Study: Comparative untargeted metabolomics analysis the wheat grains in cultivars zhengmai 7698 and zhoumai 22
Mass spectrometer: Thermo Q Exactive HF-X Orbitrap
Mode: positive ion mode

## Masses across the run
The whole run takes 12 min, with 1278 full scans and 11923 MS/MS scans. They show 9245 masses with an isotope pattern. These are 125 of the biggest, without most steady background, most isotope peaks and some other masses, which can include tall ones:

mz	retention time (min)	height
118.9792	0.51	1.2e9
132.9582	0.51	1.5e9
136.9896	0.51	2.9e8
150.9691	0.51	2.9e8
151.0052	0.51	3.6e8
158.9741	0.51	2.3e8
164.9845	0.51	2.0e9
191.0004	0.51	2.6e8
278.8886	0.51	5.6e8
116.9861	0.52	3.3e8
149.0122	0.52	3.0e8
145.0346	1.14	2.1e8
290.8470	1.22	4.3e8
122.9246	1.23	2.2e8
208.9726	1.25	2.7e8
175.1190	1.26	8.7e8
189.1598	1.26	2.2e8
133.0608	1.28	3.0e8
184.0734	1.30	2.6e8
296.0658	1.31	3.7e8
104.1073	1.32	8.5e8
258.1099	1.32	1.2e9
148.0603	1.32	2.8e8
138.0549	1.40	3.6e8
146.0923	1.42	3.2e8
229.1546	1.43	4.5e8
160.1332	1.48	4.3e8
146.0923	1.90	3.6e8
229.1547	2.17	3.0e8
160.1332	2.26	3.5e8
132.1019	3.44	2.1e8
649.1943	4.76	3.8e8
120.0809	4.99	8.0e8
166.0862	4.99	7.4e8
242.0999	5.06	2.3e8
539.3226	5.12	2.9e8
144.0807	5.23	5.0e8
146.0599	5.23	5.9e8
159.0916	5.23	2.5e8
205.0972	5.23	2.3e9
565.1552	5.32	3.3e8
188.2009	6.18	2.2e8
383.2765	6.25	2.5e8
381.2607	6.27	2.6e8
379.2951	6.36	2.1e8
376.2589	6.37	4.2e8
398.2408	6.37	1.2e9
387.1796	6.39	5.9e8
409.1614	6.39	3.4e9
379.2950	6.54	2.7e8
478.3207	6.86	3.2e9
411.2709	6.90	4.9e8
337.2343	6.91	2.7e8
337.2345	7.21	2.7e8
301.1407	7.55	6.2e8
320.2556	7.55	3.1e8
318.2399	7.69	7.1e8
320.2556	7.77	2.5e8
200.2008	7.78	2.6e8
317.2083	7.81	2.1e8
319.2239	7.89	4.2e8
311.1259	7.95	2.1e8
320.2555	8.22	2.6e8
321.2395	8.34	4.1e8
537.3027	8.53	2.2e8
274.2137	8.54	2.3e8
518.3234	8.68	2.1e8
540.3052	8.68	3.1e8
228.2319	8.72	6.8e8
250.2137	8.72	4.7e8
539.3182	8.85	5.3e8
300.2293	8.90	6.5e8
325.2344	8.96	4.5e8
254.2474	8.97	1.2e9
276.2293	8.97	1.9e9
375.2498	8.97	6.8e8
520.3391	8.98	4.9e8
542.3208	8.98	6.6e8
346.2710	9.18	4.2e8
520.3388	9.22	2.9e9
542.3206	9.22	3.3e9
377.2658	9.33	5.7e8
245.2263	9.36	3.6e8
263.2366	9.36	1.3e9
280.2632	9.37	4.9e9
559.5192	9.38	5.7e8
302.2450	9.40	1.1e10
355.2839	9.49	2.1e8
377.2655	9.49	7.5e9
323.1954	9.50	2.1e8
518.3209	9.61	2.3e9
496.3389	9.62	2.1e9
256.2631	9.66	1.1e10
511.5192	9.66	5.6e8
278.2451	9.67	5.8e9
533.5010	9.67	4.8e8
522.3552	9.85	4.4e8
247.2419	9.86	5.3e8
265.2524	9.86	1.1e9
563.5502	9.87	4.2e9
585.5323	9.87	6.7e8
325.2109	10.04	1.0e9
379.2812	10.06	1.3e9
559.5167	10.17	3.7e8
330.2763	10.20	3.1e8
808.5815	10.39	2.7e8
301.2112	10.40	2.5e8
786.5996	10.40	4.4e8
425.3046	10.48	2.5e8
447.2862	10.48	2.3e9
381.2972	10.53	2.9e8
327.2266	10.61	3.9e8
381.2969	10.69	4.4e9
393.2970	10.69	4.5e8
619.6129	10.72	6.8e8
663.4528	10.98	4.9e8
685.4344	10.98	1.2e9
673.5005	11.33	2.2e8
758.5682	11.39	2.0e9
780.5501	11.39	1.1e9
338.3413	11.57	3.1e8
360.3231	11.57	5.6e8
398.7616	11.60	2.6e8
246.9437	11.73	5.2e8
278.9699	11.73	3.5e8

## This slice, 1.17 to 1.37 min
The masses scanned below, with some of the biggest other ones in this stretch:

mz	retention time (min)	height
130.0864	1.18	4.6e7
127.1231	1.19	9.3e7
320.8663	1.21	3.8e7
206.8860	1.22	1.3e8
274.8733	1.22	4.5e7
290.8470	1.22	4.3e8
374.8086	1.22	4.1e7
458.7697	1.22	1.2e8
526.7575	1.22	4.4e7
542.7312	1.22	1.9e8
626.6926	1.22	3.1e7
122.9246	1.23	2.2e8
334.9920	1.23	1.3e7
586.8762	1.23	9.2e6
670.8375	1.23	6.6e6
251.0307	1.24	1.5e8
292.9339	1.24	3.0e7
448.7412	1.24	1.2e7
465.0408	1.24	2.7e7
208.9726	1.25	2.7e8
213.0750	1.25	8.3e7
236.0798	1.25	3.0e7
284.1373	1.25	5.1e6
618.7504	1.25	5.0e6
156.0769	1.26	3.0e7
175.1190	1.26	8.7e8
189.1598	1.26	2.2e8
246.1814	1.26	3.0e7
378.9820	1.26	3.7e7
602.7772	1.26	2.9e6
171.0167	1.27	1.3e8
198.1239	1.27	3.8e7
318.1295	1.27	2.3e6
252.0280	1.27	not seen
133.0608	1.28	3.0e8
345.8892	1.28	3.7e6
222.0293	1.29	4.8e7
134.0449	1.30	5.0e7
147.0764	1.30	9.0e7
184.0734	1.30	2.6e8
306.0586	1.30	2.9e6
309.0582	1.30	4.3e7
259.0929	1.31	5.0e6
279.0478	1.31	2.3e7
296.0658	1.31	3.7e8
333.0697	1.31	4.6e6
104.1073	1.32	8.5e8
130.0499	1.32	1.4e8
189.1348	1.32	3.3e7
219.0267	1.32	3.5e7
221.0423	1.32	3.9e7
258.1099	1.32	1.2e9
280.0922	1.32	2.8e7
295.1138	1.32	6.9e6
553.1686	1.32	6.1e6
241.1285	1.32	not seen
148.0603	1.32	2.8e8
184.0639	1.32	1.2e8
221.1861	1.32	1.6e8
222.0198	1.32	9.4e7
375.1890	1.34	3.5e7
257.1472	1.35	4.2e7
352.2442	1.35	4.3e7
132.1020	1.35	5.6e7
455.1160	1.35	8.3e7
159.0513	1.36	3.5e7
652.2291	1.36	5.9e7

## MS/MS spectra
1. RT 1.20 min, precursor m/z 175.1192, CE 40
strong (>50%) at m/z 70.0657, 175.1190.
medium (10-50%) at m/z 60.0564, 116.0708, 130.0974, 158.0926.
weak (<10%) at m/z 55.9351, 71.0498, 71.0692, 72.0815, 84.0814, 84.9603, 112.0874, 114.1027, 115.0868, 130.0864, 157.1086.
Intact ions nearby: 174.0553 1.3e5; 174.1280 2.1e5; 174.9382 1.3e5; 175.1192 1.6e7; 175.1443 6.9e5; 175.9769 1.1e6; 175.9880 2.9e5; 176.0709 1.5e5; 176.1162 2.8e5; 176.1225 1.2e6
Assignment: C6H14N4O2, seen as [M+H]+. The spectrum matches Arginine, N=C(N)NCCCC(N)C(=O)O (MSI level 2). Belongs to Organic acids and derivatives / Carboxylic acids and derivatives.
Peak formulas, by exact mass: 175.1190 precursor; 158.0926 C6H12N3O2+; 157.1086 C6H13N4O+; 130.0974 C5H12N3O+; 116.0708 C5H10NO2+ (*CCCC(N)C(=O)O); 115.0868 C5H11N2O+; 114.1027 C5H12N3+; 112.0874 C5H10N3+; 72.0815 C4H10N+; 71.0498 C4H7O+; 70.0657 C4H8N+

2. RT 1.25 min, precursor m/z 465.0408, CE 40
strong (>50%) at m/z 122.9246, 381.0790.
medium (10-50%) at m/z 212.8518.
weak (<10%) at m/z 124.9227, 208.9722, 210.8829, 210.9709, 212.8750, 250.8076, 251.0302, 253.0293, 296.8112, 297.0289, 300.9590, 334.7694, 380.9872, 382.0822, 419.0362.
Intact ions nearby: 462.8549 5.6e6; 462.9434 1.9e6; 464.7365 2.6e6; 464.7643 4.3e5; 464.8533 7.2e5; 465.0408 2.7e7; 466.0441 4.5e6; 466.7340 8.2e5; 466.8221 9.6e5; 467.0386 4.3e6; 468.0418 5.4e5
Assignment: Likely inorganic or metal-containing ion. Confidence 0.80.

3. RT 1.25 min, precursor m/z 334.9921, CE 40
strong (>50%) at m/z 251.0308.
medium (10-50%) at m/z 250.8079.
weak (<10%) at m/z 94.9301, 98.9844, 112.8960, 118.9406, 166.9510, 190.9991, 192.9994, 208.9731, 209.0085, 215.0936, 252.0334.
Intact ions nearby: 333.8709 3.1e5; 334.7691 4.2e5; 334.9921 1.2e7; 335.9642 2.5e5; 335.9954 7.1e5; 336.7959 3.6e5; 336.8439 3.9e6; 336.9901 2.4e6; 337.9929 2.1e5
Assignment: Candidate ion formulas, none certain: C11H12ClN2O4S2+ 0.22. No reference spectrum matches.

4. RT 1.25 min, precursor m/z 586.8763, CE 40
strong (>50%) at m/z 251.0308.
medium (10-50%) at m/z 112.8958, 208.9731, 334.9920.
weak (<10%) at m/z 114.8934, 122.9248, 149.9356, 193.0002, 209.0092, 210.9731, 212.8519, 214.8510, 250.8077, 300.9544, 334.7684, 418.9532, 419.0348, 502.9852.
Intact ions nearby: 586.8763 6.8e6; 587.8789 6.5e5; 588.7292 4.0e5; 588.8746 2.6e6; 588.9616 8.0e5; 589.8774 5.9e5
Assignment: Likely inorganic or metal-containing ion. Confidence 0.80.

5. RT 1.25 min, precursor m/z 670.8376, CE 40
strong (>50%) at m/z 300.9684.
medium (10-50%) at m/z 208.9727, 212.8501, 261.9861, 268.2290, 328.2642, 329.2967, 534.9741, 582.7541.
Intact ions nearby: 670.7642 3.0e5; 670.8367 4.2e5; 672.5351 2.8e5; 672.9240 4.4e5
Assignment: Likely inorganic or metal-containing ion. Confidence 0.65.

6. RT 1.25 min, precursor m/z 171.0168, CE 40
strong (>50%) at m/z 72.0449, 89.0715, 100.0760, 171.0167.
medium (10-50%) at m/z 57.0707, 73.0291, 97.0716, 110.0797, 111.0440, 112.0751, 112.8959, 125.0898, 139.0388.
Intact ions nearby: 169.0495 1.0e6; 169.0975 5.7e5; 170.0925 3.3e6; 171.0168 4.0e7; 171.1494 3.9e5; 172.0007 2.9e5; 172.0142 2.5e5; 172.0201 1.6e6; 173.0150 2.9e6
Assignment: Tentative composition C4H8KN2O3+. Another ion of the same compound would help confirm this.

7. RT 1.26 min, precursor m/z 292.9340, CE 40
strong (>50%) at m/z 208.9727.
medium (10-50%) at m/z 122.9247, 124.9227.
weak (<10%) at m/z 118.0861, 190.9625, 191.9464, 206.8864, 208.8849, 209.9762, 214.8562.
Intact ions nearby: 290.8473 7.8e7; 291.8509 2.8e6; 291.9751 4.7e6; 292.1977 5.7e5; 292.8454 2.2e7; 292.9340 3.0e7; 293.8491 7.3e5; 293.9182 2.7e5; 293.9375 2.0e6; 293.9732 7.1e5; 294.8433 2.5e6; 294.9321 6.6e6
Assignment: Likely inorganic or metal-containing ion. Confidence 0.80.

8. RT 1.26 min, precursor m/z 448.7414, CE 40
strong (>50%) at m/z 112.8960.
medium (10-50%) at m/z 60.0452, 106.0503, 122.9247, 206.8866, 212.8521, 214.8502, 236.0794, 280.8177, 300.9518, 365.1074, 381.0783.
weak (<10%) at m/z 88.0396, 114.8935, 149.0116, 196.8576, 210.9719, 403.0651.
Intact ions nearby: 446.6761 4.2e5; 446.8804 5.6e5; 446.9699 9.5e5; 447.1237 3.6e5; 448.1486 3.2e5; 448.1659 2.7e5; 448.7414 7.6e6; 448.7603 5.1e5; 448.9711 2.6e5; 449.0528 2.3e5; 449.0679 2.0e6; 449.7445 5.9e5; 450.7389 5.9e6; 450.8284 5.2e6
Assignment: Small ions: 106.0503 C3H8NO3+, 60.0452 C2H6NO+. Formula: undetermined. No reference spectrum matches.

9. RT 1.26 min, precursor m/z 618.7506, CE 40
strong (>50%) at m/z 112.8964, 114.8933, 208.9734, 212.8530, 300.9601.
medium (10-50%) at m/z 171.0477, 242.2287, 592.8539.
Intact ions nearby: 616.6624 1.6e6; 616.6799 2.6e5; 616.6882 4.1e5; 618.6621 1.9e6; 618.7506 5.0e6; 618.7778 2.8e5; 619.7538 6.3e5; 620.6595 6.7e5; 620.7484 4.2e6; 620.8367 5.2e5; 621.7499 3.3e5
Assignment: Likely inorganic or metal-containing ion. Confidence 0.65.

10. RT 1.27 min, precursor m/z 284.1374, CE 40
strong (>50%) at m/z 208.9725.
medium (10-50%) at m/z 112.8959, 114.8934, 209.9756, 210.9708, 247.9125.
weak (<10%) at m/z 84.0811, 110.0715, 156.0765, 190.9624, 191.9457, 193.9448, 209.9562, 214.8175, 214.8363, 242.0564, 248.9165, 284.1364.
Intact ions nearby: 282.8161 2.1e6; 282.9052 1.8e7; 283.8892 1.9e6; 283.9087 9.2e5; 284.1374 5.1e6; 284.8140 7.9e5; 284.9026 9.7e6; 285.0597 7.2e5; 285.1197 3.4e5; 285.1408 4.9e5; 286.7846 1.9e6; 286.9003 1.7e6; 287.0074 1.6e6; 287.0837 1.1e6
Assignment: Ion formula C11H23KN3O3+; adduct and structure open. Another ion of the same compound would help confirm this. Some main peaks are unassigned, so the spectrum may be mixed.

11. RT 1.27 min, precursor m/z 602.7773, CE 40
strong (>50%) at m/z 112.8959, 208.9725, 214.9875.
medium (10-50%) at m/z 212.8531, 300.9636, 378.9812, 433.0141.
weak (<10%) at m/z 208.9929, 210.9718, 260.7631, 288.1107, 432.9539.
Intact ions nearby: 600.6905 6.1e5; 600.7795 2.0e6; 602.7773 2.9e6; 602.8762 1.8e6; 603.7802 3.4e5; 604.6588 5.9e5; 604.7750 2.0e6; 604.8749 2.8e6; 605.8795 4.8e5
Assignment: Likely inorganic or metal-containing ion. Confidence 0.65.

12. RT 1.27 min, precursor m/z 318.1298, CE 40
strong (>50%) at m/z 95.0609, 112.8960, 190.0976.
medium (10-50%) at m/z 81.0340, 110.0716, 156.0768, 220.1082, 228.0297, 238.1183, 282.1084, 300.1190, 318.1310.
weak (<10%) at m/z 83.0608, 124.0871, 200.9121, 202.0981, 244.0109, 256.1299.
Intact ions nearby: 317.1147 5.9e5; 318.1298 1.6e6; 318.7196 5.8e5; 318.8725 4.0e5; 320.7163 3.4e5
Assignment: Ion C12H20N3O7+, likely [M+H]+ of C12H19N3O7; structure open. Confidence 0.93. Class: Carboxylic acids and derivatives.
Candidates for C12H19N3O7 [M+H]+, with the chance of each: <small>D</small>-Fructose-<small>L</small>-histidine, O=C(O)C(Cc1cnc[nH]1)NCC(=O)C(O)C(O)C(O)CO, p=19%; N-(1-Deoxy-1-fructosyl)histidine, O=C(O)C(Cc1c[nH]cn1)NCC1(O)OC(CO)C(O)C1O, p=12%; O=C(O)C(Cc1cnc[nH]1)NCC1(O)OCC(O)C(O)C1O, p=5%; none of these, p=64%
Peak formulas, by exact mass: 318.1310 precursor; 300.1190 C12H18N3O6+; 282.1084 C12H16N3O5+; 256.1299 C11H18N3O4+; 238.1183 C11H16N3O3+; 220.1082 C11H14N3O2+; 202.0981 C11H12N3O+; 190.0976 C10H12N3O+; 156.0768 C6H10N3O2+; 124.0871 C6H10N3+; 110.0716 C5H8N3+; 95.0609 C5H7N2+; 83.0608 C4H7N2+; 81.0340 C5H5O+

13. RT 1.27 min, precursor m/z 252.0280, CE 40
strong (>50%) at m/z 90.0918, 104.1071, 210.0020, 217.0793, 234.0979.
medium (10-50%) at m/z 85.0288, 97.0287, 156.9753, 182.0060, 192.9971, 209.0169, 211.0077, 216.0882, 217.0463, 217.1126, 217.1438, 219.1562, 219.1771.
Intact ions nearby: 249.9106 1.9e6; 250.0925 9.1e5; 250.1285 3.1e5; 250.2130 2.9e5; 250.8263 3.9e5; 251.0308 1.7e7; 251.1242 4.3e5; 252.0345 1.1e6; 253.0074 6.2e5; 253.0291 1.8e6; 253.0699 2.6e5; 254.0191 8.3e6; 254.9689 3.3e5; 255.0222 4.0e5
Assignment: Small ions: 97.0287 C5H5O2+, 85.0288 C4H5O2+. Formula: undetermined. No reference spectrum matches.

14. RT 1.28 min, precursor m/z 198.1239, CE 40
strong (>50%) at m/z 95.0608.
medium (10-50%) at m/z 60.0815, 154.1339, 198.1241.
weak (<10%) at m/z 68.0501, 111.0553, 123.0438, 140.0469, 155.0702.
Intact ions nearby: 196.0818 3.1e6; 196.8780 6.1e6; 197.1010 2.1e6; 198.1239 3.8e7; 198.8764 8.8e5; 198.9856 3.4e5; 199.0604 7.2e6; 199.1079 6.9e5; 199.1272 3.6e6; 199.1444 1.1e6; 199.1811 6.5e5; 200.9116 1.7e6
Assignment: [M+H]+ of C9H15N3O2, probably Hercynine, C[N+](C)(C)C(Cc1cnc[nH]1)C(=O)[O-]. Confidence 0.71. Class: Carboxylic acids and derivatives.
Candidates for C9H15N3O2 [M+H]+, with the chance of each: Hercynine, C[N+](C)(C)C(Cc1cnc[nH]1)C(=O)[O-], p=71%; none of these, p=29%
Peak formulas, by exact mass: 198.1241 precursor; 154.1339 C8H16N3+; 95.0608 C5H7N2+; 60.0815 C3H10N+ protonated trimethylamine

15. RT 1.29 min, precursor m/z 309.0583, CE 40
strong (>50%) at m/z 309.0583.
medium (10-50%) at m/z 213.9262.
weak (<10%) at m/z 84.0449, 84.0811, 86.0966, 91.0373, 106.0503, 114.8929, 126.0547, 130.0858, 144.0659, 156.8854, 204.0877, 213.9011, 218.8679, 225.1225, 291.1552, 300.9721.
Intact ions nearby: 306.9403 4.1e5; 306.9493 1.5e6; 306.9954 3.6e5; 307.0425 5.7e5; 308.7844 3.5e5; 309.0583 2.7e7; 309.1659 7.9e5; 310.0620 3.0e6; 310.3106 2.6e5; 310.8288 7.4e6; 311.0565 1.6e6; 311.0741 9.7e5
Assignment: Small ions: 144.0659 C6H10NO3+, 106.0503 C3H8NO3+, 86.0966 C5H12N+, 84.0811 C5H10N+, 84.0449 C4H6NO+. Formula: undetermined. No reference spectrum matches.

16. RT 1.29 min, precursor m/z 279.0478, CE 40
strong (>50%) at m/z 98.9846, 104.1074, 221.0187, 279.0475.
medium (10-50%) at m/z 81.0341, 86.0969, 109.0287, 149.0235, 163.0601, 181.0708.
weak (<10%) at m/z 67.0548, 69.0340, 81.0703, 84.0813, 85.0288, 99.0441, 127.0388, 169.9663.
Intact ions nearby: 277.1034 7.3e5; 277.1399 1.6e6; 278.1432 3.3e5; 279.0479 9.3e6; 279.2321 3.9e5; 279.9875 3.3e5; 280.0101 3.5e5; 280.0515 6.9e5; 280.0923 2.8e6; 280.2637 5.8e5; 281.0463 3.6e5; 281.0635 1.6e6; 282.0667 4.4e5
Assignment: Precursor loses H3PO4 to 181.0708, C6H12O6 to 98.9846. Small ions: 109.0287 C6H5O2+, 85.0288 C4H5O2+, 81.0341 C5H5O+, 69.0340 C4H5O+. Formula: undetermined. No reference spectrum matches.

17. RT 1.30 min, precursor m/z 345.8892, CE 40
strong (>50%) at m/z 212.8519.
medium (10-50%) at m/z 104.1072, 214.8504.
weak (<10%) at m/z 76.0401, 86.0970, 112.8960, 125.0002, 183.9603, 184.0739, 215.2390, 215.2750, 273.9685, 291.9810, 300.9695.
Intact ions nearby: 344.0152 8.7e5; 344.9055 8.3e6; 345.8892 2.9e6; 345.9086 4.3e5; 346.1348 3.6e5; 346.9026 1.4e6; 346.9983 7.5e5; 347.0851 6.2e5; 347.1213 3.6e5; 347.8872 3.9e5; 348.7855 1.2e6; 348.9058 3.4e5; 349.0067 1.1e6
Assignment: Likely inorganic or metal-containing ion. Confidence 0.80.

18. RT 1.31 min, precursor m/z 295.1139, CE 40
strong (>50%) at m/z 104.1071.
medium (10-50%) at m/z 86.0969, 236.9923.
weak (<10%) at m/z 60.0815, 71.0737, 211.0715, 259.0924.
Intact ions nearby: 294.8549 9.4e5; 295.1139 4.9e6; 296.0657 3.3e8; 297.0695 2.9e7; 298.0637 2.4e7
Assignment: Small ions: 104.1071 C5H14NO+, 86.0969 C5H12N+. Formula: undetermined. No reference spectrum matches.

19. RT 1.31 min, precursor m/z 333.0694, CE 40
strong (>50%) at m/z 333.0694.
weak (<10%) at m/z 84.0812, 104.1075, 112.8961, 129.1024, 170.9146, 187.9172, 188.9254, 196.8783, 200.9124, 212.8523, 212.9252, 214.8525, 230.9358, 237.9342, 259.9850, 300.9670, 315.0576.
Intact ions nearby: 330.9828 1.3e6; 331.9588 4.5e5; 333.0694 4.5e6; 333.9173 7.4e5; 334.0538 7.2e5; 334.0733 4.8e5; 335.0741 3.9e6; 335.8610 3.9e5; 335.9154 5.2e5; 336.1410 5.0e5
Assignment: Likely inorganic or metal-containing ion. Confidence 0.80.

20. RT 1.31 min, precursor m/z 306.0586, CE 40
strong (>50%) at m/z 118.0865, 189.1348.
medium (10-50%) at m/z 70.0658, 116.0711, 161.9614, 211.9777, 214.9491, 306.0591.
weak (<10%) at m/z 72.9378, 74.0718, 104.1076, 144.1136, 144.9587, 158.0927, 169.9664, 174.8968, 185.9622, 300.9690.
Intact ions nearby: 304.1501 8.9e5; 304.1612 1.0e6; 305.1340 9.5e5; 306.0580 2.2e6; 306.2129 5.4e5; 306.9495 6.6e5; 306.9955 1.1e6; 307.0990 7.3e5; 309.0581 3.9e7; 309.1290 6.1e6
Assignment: Tentative composition C9H17KNO8+. Another ion of the same compound would help confirm this.

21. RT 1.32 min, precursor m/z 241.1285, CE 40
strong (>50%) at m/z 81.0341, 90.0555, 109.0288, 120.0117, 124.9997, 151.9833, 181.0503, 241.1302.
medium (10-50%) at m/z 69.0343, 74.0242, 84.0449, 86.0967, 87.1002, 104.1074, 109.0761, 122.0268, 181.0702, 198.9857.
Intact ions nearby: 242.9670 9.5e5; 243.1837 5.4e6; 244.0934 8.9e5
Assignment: Small ions: 109.0761 C6H9N2+, 104.1074 C5H14NO+, 90.0555 C3H8NO2+, 86.0967 C5H12N+, 84.0449 C4H6NO+, 74.0242 C2H4NO2+. Formula: undetermined. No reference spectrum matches.

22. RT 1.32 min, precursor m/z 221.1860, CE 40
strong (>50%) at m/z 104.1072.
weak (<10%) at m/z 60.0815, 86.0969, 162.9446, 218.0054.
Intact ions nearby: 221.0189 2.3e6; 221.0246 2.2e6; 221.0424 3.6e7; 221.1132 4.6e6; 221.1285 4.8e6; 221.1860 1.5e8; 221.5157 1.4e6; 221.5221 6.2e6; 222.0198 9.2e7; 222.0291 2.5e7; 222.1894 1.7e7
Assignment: Small ions: 104.1072 C5H14NO+. Candidate ion formulas, none certain: C10H25N2O3+ 0.78. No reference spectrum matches.

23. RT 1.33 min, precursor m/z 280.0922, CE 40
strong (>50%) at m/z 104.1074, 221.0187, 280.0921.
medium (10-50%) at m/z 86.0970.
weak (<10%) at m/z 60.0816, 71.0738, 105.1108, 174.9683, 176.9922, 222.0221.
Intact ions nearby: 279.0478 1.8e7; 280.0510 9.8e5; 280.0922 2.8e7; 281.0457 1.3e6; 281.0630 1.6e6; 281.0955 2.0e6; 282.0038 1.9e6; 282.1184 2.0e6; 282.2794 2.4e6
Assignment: Glycero-3-phosphocholine, C8H20NO6P, [M+Na]+, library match (level 2). SMILES C(COP(=O)([O-])OCC(O)CO)[N+](C)(C)C. (Lipids and lipid-like molecules > Glycerophospholipids).
Peak formulas, by exact mass: 280.0921 precursor; 221.0187 C5H11NaO6P+ (*CCOP(=O)([O-])OCC(O)CO); 176.9922 C3H7NaO5P+; 104.1074 C5H14NO+ choline; 86.0970 C5H12N+; 60.0816 C3H10N+ protonated trimethylamine

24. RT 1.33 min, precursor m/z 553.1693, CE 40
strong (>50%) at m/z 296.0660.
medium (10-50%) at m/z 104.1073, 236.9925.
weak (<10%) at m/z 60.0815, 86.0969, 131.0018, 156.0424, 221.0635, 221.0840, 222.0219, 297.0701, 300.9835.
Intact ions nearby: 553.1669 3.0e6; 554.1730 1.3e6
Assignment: Comes out with scan 23, and together they fit one molecule, C8H20NO6P, as [M+Na]+ there and [2M+K]+ here. Going by this scan only: Small ions: 104.1073 C5H14NO+, 86.0969 C5H12N+. Formula: undetermined. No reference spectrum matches.

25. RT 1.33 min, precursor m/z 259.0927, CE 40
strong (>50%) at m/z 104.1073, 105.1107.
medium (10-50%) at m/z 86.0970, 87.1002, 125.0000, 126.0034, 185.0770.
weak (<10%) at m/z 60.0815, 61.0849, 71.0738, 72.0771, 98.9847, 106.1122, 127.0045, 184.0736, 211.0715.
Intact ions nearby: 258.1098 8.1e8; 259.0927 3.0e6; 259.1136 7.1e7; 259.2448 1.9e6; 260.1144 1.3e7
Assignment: Tentative composition C10H15N2O6+. Another ion of the same compound would help confirm this. The spectrum may be mixed.

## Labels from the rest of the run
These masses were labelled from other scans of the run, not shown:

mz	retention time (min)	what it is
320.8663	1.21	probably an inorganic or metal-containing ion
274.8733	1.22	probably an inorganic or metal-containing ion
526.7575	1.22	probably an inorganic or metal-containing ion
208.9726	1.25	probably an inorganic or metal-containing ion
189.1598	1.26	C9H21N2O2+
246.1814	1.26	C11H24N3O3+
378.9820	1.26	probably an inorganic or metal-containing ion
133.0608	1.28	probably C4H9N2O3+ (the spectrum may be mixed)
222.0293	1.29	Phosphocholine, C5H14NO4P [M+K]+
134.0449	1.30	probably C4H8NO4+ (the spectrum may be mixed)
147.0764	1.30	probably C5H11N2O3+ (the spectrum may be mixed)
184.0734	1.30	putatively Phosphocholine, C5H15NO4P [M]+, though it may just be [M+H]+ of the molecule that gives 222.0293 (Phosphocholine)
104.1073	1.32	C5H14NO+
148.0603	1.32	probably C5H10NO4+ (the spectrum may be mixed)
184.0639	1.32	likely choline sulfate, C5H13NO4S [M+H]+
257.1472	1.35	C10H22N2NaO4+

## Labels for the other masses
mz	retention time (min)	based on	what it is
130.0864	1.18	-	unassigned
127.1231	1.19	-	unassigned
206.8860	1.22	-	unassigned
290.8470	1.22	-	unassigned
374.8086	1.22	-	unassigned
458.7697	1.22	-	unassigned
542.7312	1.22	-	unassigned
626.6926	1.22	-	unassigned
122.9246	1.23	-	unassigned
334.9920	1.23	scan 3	unassigned
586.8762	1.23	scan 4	probably an inorganic or metal-containing ion
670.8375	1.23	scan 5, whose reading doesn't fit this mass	unassigned
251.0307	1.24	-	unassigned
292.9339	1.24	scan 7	probably an inorganic or metal-containing ion
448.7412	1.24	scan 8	unassigned
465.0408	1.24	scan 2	probably an inorganic or metal-containing ion
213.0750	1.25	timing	probably [M+K]+ of the molecule that gives 175.1190 (putatively Arginine)
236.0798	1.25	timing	probably [M+K]+ of the molecule that gives 198.1239 (likely Hercynine)
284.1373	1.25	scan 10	probably C11H23KN3O3+ (the spectrum may be mixed)
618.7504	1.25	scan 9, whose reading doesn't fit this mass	unassigned
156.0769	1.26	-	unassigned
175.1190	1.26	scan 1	putatively Arginine, C6H14N4O2 [M+H]+
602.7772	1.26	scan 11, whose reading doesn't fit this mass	unassigned
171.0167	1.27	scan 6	tentatively C4H8KN2O3+
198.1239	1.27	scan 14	likely Hercynine, C9H15N3O2 [M+H]+
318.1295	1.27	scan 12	probably C12H19N3O7 [M+H]+
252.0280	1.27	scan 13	unassigned
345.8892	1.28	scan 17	probably an inorganic or metal-containing ion
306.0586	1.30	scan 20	tentatively C9H17KNO8+
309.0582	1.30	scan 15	unassigned
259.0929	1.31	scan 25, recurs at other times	tentatively C10H15N2O6+ (the spectrum may be mixed) (perhaps background, or a peak's tail)
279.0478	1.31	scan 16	unassigned
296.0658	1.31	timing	probably [M+K]+ of the molecule that gives 280.0922 (putatively Glycero-3-phosphocholine)
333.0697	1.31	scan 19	probably an inorganic or metal-containing ion
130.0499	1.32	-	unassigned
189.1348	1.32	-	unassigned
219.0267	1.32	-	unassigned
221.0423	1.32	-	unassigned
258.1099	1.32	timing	probably [M+H]+ of the molecule that gives 280.0922 (putatively Glycero-3-phosphocholine)
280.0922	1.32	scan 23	putatively Glycero-3-phosphocholine, C8H20NO6P [M+Na]+
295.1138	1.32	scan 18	unassigned
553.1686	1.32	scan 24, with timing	probably [2M+K]+ of the molecule that gives 280.0922 (putatively Glycero-3-phosphocholine)
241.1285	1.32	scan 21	unassigned
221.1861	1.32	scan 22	unassigned
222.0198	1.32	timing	probably [M+K]+ of the molecule that gives 184.0639 (likely choline sulfate)
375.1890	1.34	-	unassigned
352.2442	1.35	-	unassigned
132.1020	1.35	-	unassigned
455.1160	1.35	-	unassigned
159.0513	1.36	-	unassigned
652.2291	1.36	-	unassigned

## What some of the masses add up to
- At 1.26 min, 2 masses probably come from one molecule, putatively Arginine (C6H14N4O2): 175.1190 [M+H]+ and 213.0750 [M+K]+.
- At 1.27 min, 2 masses probably come from one molecule, likely Hercynine (C9H15N3O2): 198.1239 [M+H]+ and 236.0798 [M+K]+.
- At 1.32 min, 4 masses probably come from one molecule, putatively Glycero-3-phosphocholine (C8H20NO6P): 280.0922 [M+Na]+, 258.1099 [M+H]+, 296.0658 [M+K]+ and 553.1686 [2M+K]+.
- At 1.32 min, 2 masses probably come from one molecule, likely choline sulfate (C5H13NO4S): 184.0639 [M+H]+ and 222.0198 [M+K]+.